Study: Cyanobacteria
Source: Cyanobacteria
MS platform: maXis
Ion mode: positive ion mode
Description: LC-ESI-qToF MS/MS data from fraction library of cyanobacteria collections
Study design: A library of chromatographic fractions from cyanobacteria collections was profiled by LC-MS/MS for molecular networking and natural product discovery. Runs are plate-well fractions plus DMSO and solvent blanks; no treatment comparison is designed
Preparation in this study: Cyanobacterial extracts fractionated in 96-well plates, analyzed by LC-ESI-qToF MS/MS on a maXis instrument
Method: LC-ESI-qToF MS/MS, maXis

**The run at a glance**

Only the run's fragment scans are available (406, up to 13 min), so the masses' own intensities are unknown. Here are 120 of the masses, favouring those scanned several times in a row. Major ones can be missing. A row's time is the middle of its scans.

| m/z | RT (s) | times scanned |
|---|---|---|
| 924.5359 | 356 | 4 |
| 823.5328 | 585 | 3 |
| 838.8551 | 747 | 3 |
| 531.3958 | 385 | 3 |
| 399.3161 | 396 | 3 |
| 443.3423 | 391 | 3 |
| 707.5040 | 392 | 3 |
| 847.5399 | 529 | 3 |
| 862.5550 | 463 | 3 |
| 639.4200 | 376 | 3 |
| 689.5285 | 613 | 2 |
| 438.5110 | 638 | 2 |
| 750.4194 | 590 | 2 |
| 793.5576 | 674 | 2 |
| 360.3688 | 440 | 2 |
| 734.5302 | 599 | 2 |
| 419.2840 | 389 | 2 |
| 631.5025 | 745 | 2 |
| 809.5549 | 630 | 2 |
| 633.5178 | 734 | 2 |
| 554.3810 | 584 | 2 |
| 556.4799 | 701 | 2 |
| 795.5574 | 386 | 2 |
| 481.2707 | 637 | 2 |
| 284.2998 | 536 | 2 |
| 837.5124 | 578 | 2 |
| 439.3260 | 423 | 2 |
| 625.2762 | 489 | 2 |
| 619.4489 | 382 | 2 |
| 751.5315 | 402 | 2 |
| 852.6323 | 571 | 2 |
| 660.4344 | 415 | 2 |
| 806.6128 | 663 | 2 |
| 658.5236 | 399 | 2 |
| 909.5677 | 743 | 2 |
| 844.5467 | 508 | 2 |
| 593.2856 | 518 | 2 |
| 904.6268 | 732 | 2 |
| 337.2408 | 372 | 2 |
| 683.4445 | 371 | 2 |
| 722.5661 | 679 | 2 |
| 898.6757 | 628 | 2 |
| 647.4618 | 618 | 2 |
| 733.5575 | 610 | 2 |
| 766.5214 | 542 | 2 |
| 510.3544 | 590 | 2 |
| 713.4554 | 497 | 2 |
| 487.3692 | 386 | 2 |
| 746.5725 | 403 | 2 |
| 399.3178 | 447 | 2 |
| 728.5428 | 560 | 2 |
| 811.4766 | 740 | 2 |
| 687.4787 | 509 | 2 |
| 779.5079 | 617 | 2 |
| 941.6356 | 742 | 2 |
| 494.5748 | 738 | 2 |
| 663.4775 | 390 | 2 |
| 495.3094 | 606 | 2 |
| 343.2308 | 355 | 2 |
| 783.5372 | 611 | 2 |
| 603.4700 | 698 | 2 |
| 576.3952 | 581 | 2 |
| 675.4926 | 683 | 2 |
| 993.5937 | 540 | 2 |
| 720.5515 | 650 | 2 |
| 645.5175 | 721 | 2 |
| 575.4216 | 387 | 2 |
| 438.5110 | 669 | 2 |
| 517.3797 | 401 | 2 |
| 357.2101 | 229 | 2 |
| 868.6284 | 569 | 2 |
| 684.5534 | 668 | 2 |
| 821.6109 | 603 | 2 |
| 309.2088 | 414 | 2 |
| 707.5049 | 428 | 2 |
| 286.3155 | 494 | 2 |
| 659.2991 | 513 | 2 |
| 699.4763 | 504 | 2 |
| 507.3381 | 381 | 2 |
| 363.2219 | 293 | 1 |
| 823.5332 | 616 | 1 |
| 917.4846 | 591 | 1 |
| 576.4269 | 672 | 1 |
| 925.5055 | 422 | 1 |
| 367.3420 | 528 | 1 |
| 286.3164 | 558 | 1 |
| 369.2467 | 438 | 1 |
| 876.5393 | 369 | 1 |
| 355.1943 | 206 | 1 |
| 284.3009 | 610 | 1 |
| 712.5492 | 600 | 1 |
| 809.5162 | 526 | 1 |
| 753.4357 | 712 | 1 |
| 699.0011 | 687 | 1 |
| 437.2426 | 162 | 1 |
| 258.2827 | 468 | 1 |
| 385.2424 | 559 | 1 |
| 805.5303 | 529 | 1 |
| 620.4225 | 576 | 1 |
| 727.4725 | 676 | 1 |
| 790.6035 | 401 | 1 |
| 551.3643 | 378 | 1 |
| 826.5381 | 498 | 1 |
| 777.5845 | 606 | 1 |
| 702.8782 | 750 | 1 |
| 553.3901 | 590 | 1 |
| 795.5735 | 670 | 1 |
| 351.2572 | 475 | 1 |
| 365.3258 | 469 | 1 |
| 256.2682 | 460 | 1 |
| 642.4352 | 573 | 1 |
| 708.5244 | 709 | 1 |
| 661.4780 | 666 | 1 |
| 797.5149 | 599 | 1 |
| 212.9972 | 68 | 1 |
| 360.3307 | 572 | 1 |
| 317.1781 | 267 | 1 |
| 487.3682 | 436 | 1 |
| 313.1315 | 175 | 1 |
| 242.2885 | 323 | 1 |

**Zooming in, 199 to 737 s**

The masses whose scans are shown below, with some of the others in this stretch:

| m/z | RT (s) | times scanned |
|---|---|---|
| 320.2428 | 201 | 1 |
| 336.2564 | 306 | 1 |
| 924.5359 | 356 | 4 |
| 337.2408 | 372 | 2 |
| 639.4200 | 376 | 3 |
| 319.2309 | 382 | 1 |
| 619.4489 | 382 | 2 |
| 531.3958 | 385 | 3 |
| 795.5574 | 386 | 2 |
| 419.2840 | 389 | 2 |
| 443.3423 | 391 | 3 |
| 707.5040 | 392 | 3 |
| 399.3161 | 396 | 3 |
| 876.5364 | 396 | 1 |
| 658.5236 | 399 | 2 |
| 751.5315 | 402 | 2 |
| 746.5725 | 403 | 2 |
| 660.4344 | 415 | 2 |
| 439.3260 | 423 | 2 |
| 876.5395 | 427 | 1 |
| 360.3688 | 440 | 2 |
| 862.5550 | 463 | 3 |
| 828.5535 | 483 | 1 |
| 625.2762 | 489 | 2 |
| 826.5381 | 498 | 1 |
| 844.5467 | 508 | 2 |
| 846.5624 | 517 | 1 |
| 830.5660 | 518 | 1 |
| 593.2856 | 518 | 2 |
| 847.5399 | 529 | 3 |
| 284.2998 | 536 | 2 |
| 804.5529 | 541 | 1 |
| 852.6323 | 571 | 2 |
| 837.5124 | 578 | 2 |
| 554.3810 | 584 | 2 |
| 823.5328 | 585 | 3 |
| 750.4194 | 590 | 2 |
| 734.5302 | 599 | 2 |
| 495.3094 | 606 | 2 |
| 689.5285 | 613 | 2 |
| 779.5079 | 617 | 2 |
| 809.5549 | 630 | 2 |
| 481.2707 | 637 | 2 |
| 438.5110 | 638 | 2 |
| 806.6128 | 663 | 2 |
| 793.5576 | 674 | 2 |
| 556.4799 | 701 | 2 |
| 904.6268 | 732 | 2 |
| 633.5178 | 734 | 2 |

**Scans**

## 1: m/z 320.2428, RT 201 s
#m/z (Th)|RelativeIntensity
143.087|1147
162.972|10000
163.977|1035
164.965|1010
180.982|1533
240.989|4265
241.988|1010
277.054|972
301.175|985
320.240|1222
Best ion formula, uncertain: C16H34NO5+. This spectrum alone may not be enough to confirm it. Much of the strong signal is not assigned to this ion.

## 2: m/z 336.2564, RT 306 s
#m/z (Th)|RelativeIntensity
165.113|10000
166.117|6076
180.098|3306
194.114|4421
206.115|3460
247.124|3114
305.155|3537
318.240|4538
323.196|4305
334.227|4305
Best ion formula, uncertain: C20H34NO3+. This scan alone may not settle the call. Much of the strong signal is not assigned to this ion.

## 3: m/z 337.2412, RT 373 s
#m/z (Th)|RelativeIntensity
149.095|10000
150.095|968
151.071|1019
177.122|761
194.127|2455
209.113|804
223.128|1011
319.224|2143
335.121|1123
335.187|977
Best ion formula, uncertain: C20H33O4+. This scan alone may not settle the call. Confidence 0.68.

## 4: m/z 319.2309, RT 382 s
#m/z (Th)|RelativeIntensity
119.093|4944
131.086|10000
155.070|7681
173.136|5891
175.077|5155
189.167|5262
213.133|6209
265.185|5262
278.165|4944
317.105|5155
Best ion formula, uncertain: C20H31O3+. This scan alone may not settle the call.

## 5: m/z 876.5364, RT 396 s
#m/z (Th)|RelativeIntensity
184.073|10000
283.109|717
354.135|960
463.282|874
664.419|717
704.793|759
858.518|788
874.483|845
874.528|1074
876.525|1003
Best ion formula, uncertain: C48H79NO11P+. Confidence 0.62.

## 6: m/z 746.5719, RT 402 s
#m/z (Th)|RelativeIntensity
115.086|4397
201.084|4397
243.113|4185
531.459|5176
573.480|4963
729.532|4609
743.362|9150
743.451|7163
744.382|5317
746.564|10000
Best ion formula, uncertain: C41H81NO8P+.

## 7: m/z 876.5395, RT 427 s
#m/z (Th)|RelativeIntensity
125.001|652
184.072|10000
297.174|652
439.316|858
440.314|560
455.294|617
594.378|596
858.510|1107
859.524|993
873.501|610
Best ion formula, uncertain: C48H79NO11P+. Confidence 0.58.
Structure candidates for C48H78NO11P [M+H]+, most likely first:
- 0.05 CCC=CCC=CCC=CCC=CCC=CCCCC(=O)OC(COC(=O)CCCC=CCC1C(=O)CC(O)C1C=CC(O)CCCCC)COP(=O)([O-])OCC[N+](C)(C)C
- 0.05 CCC=CCC=CCC=CCC=CCC=CCCCC(=O)OC(COC(=O)CCCC=CCC1C(O)CC(=O)C1C=CC(O)CCCCC)COP(=O)([O-])OCC[N+](C)(C)C
- 0.05 CCC=CCC=CCC=CCC=CCC=CCCCC(=O)OCC(COP(=O)([O-])OCC[N+](C)(C)C)OC(=O)CCCC=CCC1C(O)CC(=O)C1C=CC(O)CCCCC
- 0.03 CCC=CCC=CCC=CCC=CCC=CCC=CCCC(=O)OC(COC(=O)CC=CCC1C(O)CC(O)C1C=CC(O)CCCCC)COP(=O)([O-])OCC[N+](C)(C)C
- 0.82 something else

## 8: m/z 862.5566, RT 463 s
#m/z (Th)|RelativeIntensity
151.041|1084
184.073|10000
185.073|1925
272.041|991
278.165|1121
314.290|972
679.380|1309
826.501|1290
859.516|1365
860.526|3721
A weak lead: PC 40:8;O2, C48H80NO10P, [M+H]+. Confidence 0.55.

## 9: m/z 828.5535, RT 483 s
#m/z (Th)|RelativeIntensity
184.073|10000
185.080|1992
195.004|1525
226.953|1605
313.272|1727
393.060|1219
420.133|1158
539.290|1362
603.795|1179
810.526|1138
Likely formula C48H80NO9P ([M+H-H2O]+, ion C48H79NO8P+). Confidence 0.75.

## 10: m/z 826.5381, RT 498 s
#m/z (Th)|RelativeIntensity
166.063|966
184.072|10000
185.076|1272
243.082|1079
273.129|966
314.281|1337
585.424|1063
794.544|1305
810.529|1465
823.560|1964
Best ion formula, uncertain: C48H77NO8P+. Confidence 0.75.

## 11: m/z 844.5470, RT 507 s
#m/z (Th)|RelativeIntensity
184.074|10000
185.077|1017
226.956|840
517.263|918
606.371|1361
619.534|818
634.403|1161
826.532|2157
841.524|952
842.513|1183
Losses from the precursor: H2O to 826.532. Best ion formula, uncertain: C48H79NO9P+. Confidence 0.62.

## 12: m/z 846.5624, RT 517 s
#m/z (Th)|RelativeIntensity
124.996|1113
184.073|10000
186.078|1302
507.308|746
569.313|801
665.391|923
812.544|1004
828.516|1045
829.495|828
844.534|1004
A weak lead: PC 40:8;O, C48H80NO9P, [M+H]+. Confidence 0.58.

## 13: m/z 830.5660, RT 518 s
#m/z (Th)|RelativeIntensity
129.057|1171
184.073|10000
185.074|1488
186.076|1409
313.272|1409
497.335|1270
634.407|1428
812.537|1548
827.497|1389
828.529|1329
A weak lead: PC 40:7;O, C48H82NO9P, [M+H-H2O]+. Confidence 0.58.

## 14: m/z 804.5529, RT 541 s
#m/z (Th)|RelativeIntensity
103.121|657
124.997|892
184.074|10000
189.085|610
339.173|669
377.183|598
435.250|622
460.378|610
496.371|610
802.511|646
Likely formula C46H78NO8P ([M+H]+, ion C46H79NO8P+). Confidence 0.85.

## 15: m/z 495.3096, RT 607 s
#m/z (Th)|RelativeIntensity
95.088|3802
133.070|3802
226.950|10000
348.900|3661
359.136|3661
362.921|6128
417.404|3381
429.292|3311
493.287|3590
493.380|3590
Best ion formula, uncertain: C29H44NaO5+. This ion alone may not settle the call.

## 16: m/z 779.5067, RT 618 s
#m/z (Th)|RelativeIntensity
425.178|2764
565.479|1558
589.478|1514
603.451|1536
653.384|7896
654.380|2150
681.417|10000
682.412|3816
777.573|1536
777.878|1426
Best ion formula, uncertain: C42H77KO8P+. This ion alone may not settle the call. Confidence 0.52.

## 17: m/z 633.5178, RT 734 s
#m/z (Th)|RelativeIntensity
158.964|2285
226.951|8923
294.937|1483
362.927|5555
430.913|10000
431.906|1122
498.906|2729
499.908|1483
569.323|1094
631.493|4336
Reads as inorganic or metal-containing ion. Confidence 0.80.

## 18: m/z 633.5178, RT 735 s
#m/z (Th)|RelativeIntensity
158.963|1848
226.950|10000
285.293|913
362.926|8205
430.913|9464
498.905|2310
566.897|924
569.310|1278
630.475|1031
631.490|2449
Reads as inorganic or metal-containing ion. Confidence 0.80.

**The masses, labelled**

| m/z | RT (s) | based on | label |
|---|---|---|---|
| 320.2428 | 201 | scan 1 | tentatively C16H34NO5+ (the spectrum may be mixed) |
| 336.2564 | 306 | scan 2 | tentatively C20H34NO3+ (the spectrum may be mixed) |
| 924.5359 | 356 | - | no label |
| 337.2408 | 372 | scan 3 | tentatively C20H33O4+ |
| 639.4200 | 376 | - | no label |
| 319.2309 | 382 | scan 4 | tentatively C20H31O3+ |
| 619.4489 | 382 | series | likely a PEG-type polymer or detergent, in a series 44.026 Da apart in neutral mass |
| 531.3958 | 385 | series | likely a PEG-type polymer or detergent, in a series 44.026 Da apart in neutral mass |
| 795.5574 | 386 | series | likely a PEG-type polymer or detergent, in a series 44.026 Da apart in neutral mass |
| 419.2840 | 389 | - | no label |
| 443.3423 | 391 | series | likely a PEG-type polymer or detergent, in a series 44.026 Da apart in neutral mass |
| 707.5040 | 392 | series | likely a PEG-type polymer or detergent, in a series 44.026 Da apart in neutral mass |
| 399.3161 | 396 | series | likely a PEG-type polymer or detergent, in a series 44.026 Da apart in neutral mass |
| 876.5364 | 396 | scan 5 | tentatively C48H79NO11P+ |
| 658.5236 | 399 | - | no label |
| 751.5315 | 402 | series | likely a PEG-type polymer or detergent, in a series 44.026 Da apart in neutral mass |
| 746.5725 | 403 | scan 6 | tentatively C41H81NO8P+ |
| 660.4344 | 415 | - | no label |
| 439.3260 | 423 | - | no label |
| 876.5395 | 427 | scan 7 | tentatively C48H79NO11P+ |
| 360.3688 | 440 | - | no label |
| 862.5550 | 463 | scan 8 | tentatively PC 40:8;O2, C48H80NO10P [M+H]+ |
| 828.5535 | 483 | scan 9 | probably C48H80NO9P [M+H-H2O]+ |
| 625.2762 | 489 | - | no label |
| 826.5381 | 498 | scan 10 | tentatively C48H77NO8P+ |
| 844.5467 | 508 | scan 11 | tentatively C48H79NO9P+ |
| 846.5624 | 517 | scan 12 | tentatively PC 40:8;O, C48H80NO9P [M+H]+ |
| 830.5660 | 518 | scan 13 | tentatively PC 40:7;O, C48H82NO9P [M+H-H2O]+ |
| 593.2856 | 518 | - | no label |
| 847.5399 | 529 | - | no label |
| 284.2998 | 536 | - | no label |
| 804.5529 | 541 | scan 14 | probably C46H78NO8P [M+H]+ |
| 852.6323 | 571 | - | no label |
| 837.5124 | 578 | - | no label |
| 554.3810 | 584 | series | likely a PEG-type polymer or detergent, in a series 44.026 Da apart in neutral mass |
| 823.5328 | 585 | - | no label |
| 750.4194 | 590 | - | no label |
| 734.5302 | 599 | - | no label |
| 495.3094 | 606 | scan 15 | tentatively C29H44NaO5+ |
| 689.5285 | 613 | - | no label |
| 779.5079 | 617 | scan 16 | tentatively C42H77KO8P+ |
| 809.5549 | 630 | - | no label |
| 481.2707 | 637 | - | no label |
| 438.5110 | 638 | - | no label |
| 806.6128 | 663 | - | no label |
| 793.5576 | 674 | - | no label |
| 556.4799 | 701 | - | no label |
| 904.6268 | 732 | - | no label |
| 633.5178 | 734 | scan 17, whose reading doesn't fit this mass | no label |